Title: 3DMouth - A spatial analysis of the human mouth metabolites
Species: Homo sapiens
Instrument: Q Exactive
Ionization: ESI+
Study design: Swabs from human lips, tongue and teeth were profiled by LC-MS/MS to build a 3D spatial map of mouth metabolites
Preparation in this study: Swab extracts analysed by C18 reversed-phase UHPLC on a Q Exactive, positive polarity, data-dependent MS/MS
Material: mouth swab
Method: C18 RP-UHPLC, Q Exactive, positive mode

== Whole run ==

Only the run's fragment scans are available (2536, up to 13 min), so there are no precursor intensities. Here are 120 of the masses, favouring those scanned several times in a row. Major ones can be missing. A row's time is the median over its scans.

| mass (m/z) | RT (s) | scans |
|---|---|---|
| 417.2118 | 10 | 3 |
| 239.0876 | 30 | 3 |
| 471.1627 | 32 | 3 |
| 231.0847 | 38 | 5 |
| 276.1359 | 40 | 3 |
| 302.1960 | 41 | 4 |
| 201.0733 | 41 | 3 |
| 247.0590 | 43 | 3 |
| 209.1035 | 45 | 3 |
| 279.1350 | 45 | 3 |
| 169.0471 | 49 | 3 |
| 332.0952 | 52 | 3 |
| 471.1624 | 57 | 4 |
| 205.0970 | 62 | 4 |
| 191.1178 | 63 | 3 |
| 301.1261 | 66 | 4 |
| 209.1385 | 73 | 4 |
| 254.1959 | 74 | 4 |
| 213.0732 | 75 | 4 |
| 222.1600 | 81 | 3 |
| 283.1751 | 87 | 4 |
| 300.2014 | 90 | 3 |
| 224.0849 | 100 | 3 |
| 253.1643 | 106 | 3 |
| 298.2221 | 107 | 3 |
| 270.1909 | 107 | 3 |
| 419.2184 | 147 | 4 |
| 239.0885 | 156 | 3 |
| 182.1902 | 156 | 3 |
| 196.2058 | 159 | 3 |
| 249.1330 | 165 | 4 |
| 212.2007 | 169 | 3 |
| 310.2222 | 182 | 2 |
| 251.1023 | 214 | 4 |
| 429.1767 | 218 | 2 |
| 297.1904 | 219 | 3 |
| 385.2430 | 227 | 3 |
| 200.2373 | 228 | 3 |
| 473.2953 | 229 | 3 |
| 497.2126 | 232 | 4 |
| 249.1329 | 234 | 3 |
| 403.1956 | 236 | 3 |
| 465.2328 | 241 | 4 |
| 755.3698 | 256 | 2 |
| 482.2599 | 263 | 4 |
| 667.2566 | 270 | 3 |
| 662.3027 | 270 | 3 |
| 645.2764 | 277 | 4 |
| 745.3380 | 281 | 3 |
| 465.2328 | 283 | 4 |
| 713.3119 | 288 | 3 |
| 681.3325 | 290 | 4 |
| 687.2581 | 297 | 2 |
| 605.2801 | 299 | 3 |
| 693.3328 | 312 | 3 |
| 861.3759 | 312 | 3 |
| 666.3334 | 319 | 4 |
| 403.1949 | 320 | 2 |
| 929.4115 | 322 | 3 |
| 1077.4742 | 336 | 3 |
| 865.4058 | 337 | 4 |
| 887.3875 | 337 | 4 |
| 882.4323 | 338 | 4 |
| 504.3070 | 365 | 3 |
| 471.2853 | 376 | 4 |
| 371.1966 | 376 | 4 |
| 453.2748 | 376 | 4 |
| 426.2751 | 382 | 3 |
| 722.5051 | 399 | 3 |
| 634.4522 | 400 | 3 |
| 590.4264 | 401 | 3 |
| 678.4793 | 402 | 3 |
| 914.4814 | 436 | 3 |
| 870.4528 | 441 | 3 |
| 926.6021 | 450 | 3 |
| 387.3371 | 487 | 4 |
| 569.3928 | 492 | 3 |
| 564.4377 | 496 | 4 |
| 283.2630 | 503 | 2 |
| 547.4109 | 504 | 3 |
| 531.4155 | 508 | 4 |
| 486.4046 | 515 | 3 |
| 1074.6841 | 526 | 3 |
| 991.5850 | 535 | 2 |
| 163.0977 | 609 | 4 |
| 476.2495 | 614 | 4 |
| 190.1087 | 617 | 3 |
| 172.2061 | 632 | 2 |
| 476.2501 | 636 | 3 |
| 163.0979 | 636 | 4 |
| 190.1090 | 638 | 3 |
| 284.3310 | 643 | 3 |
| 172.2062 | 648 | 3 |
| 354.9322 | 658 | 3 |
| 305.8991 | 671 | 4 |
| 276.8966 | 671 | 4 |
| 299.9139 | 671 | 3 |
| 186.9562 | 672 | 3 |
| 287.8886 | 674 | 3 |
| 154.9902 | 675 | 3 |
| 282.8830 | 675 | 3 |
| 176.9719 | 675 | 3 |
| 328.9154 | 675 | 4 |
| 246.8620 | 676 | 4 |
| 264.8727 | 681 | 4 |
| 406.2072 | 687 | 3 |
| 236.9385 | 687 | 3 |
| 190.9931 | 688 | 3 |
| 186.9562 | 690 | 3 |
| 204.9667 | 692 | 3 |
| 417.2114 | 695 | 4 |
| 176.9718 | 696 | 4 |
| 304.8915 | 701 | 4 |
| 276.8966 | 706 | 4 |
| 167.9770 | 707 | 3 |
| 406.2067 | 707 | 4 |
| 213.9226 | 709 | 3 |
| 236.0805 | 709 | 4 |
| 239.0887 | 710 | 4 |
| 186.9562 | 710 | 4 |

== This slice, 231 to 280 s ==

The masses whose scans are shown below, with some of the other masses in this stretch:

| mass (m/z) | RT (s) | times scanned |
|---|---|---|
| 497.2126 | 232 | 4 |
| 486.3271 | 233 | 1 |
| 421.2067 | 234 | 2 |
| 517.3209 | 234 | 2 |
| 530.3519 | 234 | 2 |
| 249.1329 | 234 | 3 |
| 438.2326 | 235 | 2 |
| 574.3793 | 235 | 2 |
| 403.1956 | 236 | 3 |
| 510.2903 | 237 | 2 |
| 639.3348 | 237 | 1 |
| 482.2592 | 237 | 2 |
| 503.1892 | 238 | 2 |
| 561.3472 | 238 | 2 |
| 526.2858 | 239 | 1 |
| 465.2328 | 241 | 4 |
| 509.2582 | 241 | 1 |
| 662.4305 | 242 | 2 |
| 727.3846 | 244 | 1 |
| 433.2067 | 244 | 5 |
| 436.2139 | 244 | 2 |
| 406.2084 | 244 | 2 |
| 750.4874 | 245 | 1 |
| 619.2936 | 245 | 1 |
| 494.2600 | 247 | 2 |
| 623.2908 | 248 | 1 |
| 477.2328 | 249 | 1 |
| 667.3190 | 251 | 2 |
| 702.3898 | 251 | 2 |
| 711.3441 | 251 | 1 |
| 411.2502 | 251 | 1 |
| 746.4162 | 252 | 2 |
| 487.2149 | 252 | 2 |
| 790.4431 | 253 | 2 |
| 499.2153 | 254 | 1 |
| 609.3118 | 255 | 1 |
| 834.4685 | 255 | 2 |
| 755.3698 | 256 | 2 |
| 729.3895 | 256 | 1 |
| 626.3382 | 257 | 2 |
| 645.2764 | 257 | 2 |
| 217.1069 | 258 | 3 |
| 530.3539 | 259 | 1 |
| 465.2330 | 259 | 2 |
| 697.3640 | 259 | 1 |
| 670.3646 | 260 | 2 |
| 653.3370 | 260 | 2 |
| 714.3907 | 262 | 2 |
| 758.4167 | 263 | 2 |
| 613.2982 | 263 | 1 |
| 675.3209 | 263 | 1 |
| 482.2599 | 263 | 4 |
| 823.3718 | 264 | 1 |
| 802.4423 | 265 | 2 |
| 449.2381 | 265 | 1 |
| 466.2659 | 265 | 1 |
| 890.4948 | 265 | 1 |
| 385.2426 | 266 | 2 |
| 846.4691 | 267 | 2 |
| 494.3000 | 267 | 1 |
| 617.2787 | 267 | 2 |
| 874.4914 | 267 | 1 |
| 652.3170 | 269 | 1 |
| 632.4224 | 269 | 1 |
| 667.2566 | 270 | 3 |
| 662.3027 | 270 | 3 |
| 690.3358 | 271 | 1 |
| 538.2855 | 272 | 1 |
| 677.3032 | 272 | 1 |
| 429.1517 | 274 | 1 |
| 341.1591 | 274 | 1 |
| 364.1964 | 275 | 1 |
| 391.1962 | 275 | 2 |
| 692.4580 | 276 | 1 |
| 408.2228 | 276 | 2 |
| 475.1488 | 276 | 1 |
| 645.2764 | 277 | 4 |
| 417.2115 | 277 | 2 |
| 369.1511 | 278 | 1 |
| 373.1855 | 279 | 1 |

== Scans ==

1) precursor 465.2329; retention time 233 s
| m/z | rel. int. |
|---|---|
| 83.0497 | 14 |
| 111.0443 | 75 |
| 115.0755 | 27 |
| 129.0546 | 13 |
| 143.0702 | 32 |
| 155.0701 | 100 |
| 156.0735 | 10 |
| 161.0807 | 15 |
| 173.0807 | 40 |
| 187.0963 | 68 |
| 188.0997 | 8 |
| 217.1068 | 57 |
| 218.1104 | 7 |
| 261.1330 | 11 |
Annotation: Likely formula C21H36O11 ([M+H]+, ion C21H37O11+). Likely class: Carboxylic acids and derivatives.

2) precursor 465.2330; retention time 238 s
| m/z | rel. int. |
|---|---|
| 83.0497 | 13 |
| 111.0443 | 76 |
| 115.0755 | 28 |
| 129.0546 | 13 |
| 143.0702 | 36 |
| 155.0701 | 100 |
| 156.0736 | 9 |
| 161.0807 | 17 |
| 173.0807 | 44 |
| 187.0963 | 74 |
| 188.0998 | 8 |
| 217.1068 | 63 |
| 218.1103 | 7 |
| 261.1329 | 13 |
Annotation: Likely formula C21H36O11 ([M+H]+, ion C21H37O11+). Likely class: Carboxylic acids and derivatives.

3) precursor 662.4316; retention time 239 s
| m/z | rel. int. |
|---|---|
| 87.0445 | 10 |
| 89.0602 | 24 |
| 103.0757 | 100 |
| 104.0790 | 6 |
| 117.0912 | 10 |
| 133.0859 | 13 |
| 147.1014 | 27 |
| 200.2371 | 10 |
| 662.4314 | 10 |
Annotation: Likely formula C30H60O14 ([M+NH4]+, ion C30H64NO14+).

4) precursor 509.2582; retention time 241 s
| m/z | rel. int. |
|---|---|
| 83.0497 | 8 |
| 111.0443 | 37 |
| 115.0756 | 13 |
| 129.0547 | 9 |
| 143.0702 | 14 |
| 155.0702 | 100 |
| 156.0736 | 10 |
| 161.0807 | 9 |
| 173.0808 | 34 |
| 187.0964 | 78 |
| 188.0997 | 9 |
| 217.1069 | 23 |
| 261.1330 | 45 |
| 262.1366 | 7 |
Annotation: Likely formula C23H40O12 ([M+H]+, ion C23H41O12+).
Possible structures for C23H40O12 [M+H]+ (probability): COCCOC(=O)CCCCC(=O)OCCOCCOC(=O)CCCCC(=O)OCCOCCO (in silico) (0.07); COC(=O)CCCCC(=O)OCCOCCOC(=O)CCCCC(=O)OCCOCCOCCO (in silico) (0.03); not listed (0.90)

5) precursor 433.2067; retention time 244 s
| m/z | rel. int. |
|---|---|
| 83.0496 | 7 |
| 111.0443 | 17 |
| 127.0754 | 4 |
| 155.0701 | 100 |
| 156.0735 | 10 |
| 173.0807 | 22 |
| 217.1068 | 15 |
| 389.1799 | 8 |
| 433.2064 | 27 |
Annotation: Composition C20H33O10+; not identified further. May be an in-source fragment.

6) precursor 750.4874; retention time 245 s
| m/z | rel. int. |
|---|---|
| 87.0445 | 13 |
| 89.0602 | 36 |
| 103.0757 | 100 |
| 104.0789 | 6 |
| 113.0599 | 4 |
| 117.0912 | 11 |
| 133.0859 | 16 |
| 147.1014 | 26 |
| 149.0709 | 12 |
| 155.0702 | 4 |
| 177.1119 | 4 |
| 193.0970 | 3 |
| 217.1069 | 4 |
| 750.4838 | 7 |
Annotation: Likely formula C34H68O16 ([M+NH4]+, ion C34H72NO16+). Likely class: Organooxygen compounds.
Possible structures for C34H68O16 [M+NH4]+ (probability): C=CCOCCOCCOCCOCCOCCOCCOCCOCCOCCOCCOCCOCCOCCOCCOCCOC (0.44); C=C(C)OCCOCCOCCOCCOCCOCCOCCOCCOCCOCCOCCOCCOCCOCCOCCOC (in silico) (0.03); C=COCCCOCCOCCOCCOCCOCCOCCOCCOCCOCCOCCOCCOCCOCCOCCOC (0.03); COCCOCCOCCOCCOCCOCCOCCOCCOCCOCCOCCOCCOCCOCCOC1CCCCO1 (in silico) (0.03); not listed (0.47)

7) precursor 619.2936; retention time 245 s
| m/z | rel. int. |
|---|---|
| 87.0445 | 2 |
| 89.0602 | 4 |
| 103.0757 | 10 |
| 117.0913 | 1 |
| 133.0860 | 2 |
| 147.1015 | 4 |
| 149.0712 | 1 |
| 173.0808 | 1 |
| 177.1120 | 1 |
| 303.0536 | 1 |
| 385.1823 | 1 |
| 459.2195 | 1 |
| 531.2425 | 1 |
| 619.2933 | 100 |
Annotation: Low-mass fragments fit 89.0602 C4H9O2+, 87.0445 C4H7O2+.

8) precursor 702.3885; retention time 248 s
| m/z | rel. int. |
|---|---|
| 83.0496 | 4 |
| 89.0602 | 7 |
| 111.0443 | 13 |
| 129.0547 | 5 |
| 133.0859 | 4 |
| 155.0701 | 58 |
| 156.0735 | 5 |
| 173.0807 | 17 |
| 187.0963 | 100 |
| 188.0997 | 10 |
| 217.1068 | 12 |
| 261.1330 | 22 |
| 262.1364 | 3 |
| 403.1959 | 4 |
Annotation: Likely formula C31H56O16 ([M+NH4]+, ion C31H60NO16+).

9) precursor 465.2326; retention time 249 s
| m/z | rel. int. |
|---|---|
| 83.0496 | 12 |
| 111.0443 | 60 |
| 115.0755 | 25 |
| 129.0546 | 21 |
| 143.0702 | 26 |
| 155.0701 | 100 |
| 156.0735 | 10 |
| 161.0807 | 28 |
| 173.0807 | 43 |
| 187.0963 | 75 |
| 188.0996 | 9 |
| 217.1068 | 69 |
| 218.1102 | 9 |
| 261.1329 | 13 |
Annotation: Likely formula C21H36O11 ([M+H]+, ion C21H37O11+). Likely class: Carboxylic acids and derivatives.

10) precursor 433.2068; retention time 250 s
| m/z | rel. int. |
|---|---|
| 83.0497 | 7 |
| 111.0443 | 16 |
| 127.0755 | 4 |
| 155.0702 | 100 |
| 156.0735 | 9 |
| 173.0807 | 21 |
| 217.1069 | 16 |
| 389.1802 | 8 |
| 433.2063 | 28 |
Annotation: Composition C20H33O10+; not identified further. May be an in-source fragment.

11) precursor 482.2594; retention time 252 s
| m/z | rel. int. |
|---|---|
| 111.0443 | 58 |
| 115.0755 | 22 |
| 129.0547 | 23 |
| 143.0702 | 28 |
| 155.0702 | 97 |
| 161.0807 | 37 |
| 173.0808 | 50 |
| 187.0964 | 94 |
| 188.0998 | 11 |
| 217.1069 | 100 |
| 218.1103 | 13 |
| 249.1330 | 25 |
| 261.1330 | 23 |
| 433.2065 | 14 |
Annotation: Likely formula C21H36O11 ([M+NH4]+, ion C21H40NO11+).

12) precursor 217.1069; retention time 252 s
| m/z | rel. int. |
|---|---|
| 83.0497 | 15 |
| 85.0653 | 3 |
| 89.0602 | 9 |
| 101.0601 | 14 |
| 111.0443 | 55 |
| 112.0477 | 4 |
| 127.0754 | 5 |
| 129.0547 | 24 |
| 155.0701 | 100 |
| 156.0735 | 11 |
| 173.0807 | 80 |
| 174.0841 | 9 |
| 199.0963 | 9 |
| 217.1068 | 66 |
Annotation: Composition C10H17O5+; not identified further. May be an in-source fragment.

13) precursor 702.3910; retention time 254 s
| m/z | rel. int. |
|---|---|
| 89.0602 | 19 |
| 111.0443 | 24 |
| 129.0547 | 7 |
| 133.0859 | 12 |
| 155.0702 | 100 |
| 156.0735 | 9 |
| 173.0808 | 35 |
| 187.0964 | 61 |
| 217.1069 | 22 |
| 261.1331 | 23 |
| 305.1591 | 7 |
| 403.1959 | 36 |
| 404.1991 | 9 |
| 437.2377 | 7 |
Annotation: Likely formula C31H56O16 ([M+NH4]+, ion C31H60NO16+). Likely class: Carboxylic acids and derivatives.

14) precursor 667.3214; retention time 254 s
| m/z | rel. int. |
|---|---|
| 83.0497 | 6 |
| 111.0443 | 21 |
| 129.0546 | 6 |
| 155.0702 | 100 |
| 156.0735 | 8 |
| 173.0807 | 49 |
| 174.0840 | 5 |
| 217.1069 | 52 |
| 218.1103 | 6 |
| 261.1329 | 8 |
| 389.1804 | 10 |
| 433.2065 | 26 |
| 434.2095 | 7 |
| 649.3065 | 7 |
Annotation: Likely formula C30H50O16 ([M+H]+, ion C30H51O16+).

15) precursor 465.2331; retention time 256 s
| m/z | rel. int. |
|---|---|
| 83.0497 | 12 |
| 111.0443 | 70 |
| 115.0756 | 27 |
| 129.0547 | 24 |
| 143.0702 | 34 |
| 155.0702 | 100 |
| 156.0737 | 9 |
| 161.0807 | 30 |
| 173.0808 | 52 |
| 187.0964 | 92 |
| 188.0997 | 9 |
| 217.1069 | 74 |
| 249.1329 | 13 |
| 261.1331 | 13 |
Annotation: Appears at about the same time as scan 11, and the two masses fit one molecule, C21H36O11, as [M+NH4]+ there and [M+H]+ here. The ion is then C21H37O11+.

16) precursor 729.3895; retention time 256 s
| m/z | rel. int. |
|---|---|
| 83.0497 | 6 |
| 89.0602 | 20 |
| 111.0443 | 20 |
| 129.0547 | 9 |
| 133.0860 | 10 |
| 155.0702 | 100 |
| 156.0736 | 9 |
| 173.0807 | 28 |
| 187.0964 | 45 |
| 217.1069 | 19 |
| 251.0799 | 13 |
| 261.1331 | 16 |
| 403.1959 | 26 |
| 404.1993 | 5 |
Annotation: Tentative composition C33H61O17+. Another ion of the same compound would help confirm this.

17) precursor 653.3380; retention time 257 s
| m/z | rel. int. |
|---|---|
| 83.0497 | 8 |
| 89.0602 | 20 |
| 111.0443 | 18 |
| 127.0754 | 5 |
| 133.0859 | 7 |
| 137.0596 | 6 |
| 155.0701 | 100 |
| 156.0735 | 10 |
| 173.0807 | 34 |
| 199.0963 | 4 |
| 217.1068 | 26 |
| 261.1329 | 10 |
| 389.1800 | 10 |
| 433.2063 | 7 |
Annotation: Composition C30H53O15+; not identified further.

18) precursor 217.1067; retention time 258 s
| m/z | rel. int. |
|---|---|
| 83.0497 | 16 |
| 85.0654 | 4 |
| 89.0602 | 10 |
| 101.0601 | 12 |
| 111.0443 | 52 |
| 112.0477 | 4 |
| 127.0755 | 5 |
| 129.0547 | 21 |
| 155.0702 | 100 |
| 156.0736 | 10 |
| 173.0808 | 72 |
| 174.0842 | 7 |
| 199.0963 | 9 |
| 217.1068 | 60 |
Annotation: Composition C10H17O5+; not identified further.

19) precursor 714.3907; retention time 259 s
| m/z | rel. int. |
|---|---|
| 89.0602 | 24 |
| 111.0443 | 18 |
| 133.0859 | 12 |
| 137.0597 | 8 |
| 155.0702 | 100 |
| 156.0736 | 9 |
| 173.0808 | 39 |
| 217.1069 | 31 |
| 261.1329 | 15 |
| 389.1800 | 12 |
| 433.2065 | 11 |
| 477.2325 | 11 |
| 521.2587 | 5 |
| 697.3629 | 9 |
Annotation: Likely formula C32H56O16 ([M+NH4]+, ion C32H60NO16+).

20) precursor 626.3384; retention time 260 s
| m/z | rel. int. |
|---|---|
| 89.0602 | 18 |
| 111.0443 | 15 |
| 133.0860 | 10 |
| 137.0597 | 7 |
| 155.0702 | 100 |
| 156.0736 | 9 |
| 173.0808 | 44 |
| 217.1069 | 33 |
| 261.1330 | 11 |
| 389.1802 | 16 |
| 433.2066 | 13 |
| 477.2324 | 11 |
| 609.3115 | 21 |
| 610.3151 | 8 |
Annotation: Likely formula C28H48O14 ([M+NH4]+, ion C28H52NO14+). Likely class: Carboxylic acids and derivatives.

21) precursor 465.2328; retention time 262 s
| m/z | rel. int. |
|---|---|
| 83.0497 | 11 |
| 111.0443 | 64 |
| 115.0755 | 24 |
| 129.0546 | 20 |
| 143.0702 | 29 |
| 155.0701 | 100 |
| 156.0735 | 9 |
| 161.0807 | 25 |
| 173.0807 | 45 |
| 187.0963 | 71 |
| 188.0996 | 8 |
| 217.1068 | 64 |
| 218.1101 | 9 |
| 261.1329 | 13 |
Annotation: Appears at about the same time as scan 11, and the two masses fit one molecule, C21H36O11, as [M+NH4]+ there and [M+H]+ here. That would make the ion C21H37O11+.

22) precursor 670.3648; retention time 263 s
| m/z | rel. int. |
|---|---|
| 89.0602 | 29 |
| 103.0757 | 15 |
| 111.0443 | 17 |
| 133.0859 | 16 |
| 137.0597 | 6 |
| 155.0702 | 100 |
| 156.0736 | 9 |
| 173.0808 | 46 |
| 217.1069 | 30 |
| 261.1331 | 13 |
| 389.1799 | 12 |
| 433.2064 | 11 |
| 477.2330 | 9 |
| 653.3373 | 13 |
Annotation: Likely formula C30H52O15 ([M+NH4]+, ion C30H56NO15+).

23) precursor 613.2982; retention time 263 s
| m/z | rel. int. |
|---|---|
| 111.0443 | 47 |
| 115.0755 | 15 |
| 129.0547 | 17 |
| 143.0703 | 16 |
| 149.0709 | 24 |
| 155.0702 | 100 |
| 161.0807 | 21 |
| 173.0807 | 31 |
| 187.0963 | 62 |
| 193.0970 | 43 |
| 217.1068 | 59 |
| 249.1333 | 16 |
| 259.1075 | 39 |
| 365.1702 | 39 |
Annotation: No annotation.

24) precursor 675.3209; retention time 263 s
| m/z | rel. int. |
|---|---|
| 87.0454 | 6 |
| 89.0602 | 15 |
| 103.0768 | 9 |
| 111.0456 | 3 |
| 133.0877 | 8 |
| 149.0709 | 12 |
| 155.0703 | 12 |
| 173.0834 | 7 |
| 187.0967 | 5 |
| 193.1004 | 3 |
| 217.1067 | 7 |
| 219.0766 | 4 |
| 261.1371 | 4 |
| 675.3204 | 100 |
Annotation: Appears at about the same time as scan 22, and together they fit one molecule, C30H52O15, as [M+NH4]+ there and [M+Na]+ here. So this ion is probably C30H52NaO15+.

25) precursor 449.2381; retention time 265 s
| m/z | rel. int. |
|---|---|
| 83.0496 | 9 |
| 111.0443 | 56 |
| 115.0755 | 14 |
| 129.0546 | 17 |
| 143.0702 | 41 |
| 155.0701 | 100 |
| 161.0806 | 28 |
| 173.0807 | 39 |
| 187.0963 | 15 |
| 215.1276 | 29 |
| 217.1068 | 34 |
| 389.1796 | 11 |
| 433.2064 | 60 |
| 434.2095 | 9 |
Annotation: Composition C21H37O10+; not identified further. Another ion of the same compound would help confirm this.

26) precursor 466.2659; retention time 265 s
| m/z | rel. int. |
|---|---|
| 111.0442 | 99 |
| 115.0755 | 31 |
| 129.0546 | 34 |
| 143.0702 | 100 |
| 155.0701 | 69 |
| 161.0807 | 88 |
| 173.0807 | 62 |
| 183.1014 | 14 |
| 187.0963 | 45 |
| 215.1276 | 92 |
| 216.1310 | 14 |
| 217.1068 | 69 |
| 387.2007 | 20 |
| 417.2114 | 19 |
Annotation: Likely formula C21H36O10 ([M+NH4]+, ion C21H40NO10+). Likely class: Carboxylic acids and derivatives.

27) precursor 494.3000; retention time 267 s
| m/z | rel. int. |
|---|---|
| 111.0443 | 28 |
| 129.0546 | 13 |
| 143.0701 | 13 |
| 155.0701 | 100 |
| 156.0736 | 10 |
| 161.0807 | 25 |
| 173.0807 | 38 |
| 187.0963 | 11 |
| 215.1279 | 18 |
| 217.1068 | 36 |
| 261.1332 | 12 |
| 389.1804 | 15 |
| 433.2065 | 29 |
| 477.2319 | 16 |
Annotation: Not annotated.

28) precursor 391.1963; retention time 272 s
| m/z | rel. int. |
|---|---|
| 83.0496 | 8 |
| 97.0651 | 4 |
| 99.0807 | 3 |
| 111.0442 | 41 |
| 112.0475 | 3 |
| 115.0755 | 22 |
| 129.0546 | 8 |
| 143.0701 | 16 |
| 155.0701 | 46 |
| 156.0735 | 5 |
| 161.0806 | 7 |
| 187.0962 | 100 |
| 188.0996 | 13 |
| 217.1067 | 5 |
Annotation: Likely formula C18H30O9 ([M+H]+, ion C18H31O9+). Likely class: Carboxylic acids and derivatives.
Possible structures for C18H30O9 [M+H]+ (probability): COC(=O)CCCCC(=O)OCCOCCOC(=O)CCCCC(=O)OC (in silico) (0.16); CCCC(C(=O)OC)C(=O)OCCOCCOC(=O)C(CCC)C(=O)OC (0.08); COC(=O)C(C(=O)OCCOCCOC(=O)C(C(=O)OC)C(C)C)C(C)C (0.05); CCC(C)(C(=O)OC)C(=O)OCCOCCOC(=O)C(C)(CC)C(=O)OC (0.04); not listed (0.67)

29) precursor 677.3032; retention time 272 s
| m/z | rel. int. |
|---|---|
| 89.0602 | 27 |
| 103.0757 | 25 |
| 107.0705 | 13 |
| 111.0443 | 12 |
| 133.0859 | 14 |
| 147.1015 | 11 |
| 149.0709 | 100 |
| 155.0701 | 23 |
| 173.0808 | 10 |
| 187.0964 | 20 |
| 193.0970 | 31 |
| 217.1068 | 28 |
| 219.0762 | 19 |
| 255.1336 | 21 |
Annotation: Low-mass fragments fit 107.0705 C4H11O3+, 89.0602 C4H9O2+.

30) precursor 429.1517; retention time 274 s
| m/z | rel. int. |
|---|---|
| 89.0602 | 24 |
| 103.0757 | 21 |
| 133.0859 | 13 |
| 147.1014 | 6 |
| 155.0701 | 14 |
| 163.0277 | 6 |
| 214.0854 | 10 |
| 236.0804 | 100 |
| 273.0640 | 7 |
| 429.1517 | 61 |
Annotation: Elutes with scan 28, and the two masses fit one molecule, C18H30O9, as [M+H]+ there and [M+K]+ here. So this ion is probably C18H30KO9+.

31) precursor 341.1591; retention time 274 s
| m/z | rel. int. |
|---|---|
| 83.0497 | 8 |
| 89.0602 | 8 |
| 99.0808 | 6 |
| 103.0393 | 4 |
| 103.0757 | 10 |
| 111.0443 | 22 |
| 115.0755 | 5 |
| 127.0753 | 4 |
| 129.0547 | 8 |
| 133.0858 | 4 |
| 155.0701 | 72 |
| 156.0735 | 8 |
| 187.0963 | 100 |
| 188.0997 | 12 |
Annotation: Tentative composition C17H25O7+. Another ion of the same compound would help confirm this.

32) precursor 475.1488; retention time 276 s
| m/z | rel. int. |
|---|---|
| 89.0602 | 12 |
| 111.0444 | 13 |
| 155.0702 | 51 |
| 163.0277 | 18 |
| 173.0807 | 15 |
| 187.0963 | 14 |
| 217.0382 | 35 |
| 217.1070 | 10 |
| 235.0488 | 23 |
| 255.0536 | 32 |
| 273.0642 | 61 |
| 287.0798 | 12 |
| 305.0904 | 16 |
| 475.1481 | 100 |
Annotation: Low-mass fragments fit 89.0602 C4H9O2+.

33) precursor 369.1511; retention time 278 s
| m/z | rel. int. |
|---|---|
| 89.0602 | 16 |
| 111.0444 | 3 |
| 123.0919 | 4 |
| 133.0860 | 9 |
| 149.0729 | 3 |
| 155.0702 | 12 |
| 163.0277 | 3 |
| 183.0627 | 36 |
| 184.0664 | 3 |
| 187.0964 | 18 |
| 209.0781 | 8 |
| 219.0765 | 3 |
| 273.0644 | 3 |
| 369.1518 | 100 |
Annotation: Likely formula C16H26O8 ([M+Na]+, ion C16H26NaO8+).
Possible structures for C16H26O8 [M+Na]+ (probability): COC(=O)CCCCC(=O)OCCOC(=O)CCCCC(=O)OC (in silico) (0.14); COC(=O)CCCCC(=O)COCOC(=O)CCCCC(=O)OC (0.06); not listed (0.80)

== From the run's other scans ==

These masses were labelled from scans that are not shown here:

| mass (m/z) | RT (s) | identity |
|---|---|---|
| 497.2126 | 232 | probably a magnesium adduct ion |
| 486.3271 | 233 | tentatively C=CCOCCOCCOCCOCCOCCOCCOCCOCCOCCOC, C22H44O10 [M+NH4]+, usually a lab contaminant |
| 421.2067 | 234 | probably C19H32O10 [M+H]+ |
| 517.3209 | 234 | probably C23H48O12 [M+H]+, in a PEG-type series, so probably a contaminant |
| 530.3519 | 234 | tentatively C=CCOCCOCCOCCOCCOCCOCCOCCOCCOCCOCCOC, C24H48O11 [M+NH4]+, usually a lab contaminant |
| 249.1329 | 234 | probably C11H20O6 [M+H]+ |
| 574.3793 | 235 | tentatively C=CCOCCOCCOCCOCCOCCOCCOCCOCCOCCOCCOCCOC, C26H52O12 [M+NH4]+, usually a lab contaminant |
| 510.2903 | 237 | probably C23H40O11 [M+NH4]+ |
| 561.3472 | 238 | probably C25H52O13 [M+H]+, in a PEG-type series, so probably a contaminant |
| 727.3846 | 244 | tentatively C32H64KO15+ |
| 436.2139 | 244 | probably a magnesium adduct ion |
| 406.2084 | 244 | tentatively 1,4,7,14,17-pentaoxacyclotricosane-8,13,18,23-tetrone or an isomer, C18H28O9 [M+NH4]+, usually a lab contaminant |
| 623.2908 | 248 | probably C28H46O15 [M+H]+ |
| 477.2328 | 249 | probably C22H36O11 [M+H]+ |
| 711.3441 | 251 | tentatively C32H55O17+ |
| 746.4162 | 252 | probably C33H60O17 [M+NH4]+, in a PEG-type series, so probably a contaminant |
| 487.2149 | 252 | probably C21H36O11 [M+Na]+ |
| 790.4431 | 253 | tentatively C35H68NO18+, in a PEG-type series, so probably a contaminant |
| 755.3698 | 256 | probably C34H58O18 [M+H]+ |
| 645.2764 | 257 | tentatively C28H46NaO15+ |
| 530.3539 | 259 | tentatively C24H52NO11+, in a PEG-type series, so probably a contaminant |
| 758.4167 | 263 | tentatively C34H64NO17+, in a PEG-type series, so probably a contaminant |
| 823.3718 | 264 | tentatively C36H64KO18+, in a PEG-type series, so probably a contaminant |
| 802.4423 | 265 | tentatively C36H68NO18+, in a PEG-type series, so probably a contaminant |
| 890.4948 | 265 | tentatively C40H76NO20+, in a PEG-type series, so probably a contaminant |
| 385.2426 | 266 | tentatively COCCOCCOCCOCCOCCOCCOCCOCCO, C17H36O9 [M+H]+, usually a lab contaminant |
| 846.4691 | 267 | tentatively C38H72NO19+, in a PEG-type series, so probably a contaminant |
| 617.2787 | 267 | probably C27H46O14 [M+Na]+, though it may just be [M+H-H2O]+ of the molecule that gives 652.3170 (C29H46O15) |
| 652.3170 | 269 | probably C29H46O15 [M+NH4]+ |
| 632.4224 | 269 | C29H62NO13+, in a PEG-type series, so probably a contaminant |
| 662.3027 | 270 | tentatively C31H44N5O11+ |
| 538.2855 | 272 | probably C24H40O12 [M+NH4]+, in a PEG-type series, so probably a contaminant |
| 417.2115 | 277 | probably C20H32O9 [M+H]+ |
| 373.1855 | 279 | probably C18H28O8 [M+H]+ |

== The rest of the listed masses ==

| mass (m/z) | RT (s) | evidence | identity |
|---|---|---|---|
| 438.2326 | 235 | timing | probably [M+NH4]+ of the molecule that gives 421.2067 (C19H32O10) |
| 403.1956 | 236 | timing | probably [M+H-H2O]+ of the molecule that gives 421.2067 (C19H32O10) |
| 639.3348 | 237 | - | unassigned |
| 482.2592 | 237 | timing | probably [M+NH4]+ of the molecule that gives 465.2328 (C21H36O11) |
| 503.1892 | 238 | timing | probably [M+K]+ of the molecule that gives 465.2328 (C21H36O11) |
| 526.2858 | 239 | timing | probably [M+NH4]+ of the molecule that gives 509.2582 (C23H40O12) |
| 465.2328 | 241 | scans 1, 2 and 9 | probably C21H36O11 [M+H]+ |
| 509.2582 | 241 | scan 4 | probably C23H40O12 [M+H]+ |
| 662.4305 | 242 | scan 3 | probably C30H60O14 [M+NH4]+, in a PEG-type series, so probably a contaminant |
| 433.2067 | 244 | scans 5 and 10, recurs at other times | C20H33O10+ (perhaps background, or a peak's tail) |
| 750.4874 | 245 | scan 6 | probably C34H68O16 [M+NH4]+, in a PEG-type series, so probably a contaminant |
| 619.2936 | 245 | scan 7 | unassigned |
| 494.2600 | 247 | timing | probably [M+NH4]+ of the molecule that gives 477.2328 (C22H36O11) |
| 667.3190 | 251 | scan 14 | probably C30H50O16 [M+H]+ |
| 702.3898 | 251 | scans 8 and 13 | probably C31H56O16 [M+NH4]+, in a PEG-type series, so probably a contaminant |
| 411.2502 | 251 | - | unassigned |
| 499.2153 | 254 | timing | probably [M+Na]+ of the molecule that gives 477.2328 (C22H36O11) |
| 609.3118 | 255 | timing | probably [M+H]+ of the molecule that gives 626.3382 (C28H48O14), in a PEG-type series, so probably a contaminant |
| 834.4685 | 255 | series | probably an ethoxylated polymer, in a series with steps of C2H4O |
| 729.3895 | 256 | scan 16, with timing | probably [M+H]+ of the molecule that gives 746.4162 (C33H60O17), in a PEG-type series, so probably a contaminant |
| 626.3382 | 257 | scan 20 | probably C28H48O14 [M+NH4]+, in a PEG-type series, so probably a contaminant |
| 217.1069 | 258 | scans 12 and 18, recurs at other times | C10H17O5+ (perhaps background, or a peak's tail) |
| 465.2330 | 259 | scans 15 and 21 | probably C21H36O11 [M+H]+ |
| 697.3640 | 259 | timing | probably [M+H]+ of the molecule that gives 714.3907 (C32H56O16), in a PEG-type series, so probably a contaminant |
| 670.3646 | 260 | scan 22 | probably C30H52O15 [M+NH4]+, in a PEG-type series, so probably a contaminant |
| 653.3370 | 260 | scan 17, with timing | probably [M+H]+ of the molecule that gives 670.3646 (C30H52O15), in a PEG-type series, so probably a contaminant |
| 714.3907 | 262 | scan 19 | probably C32H56O16 [M+NH4]+, in a PEG-type series, so probably a contaminant |
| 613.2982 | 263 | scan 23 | unassigned |
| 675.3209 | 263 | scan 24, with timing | probably [M+Na]+ of the molecule that gives 670.3646 (C30H52O15), in a PEG-type series, so probably a contaminant |
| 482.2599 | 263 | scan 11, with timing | probably [M+NH4]+ of the molecule that gives 465.2330 (C21H36O11) |
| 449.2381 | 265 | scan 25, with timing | probably [M+H]+ of the molecule that gives 466.2659 (C21H36O10) |
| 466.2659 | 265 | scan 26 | probably C21H36O10 [M+NH4]+ |
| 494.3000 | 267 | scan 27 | unassigned |
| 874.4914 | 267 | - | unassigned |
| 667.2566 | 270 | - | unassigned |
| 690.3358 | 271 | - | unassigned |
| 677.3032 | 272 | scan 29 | unassigned |
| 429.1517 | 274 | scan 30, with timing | probably [M+K]+ of the molecule that gives 391.1962 (C18H30O9) |
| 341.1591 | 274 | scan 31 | tentatively C17H25O7+ |
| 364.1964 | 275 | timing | probably [M+NH4]+ of the molecule that gives 369.1511 (C16H26O8) |
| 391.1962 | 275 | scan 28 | probably C18H30O9 [M+H]+ |
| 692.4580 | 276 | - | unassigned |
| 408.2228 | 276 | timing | probably [M+NH4]+ of the molecule that gives 391.1962 (C18H30O9) |
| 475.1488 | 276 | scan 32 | unassigned |
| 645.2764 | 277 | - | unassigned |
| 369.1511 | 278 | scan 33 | probably C16H26O8 [M+Na]+ |

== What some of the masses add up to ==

- At 234 s, 3 masses probably come from one molecule, C19H32O10: 421.2067 [M+H]+, 438.2326 [M+NH4]+ and 403.1956 [M+H-H2O]+.
- At 241 s, 3 masses probably come from one molecule, C21H36O11: 465.2328 [M+H]+, 482.2592 [M+NH4]+ and 503.1892 [M+K]+.
- At 241 s, 2 masses probably come from one molecule, C23H40O12: 509.2582 [M+H]+ and 526.2858 [M+NH4]+.
- At 249 s, 3 masses probably come from one molecule, C22H36O11: 477.2328 [M+H]+, 499.2153 [M+Na]+ and 494.2600 [M+NH4]+.
- At 252 s, 2 masses probably come from one molecule, C33H60O17, in a PEG-type series, so probably a contaminant: 746.4162 [M+NH4]+ and 729.3895 [M+H]+.
- At 257 s, 2 masses probably come from one molecule, C28H48O14, in a PEG-type series, so probably a contaminant: 626.3382 [M+NH4]+ and 609.3118 [M+H]+.
- At 259 s, 2 masses probably come from one molecule, C21H36O11: 465.2330 [M+H]+ and 482.2599 [M+NH4]+.
- At 260 s, 3 masses probably come from one molecule, C30H52O15, in a PEG-type series, so probably a contaminant: 670.3646 [M+NH4]+, 653.3370 [M+H]+ and 675.3209 [M+Na]+.
- At 262 s, 2 masses probably come from one molecule, C32H56O16, in a PEG-type series, so probably a contaminant: 714.3907 [M+NH4]+ and 697.3640 [M+H]+.
- At 265 s, 2 masses probably come from one molecule, C21H36O10: 466.2659 [M+NH4]+ and 449.2381 [M+H]+.
- At 275 s, 3 masses probably come from one molecule, C18H30O9: 391.1962 [M+H]+, 408.2228 [M+NH4]+ and 429.1517 [M+K]+.
- At 278 s, 2 masses probably come from one molecule, C16H26O8: 369.1511 [M+Na]+ and 364.1964 [M+NH4]+.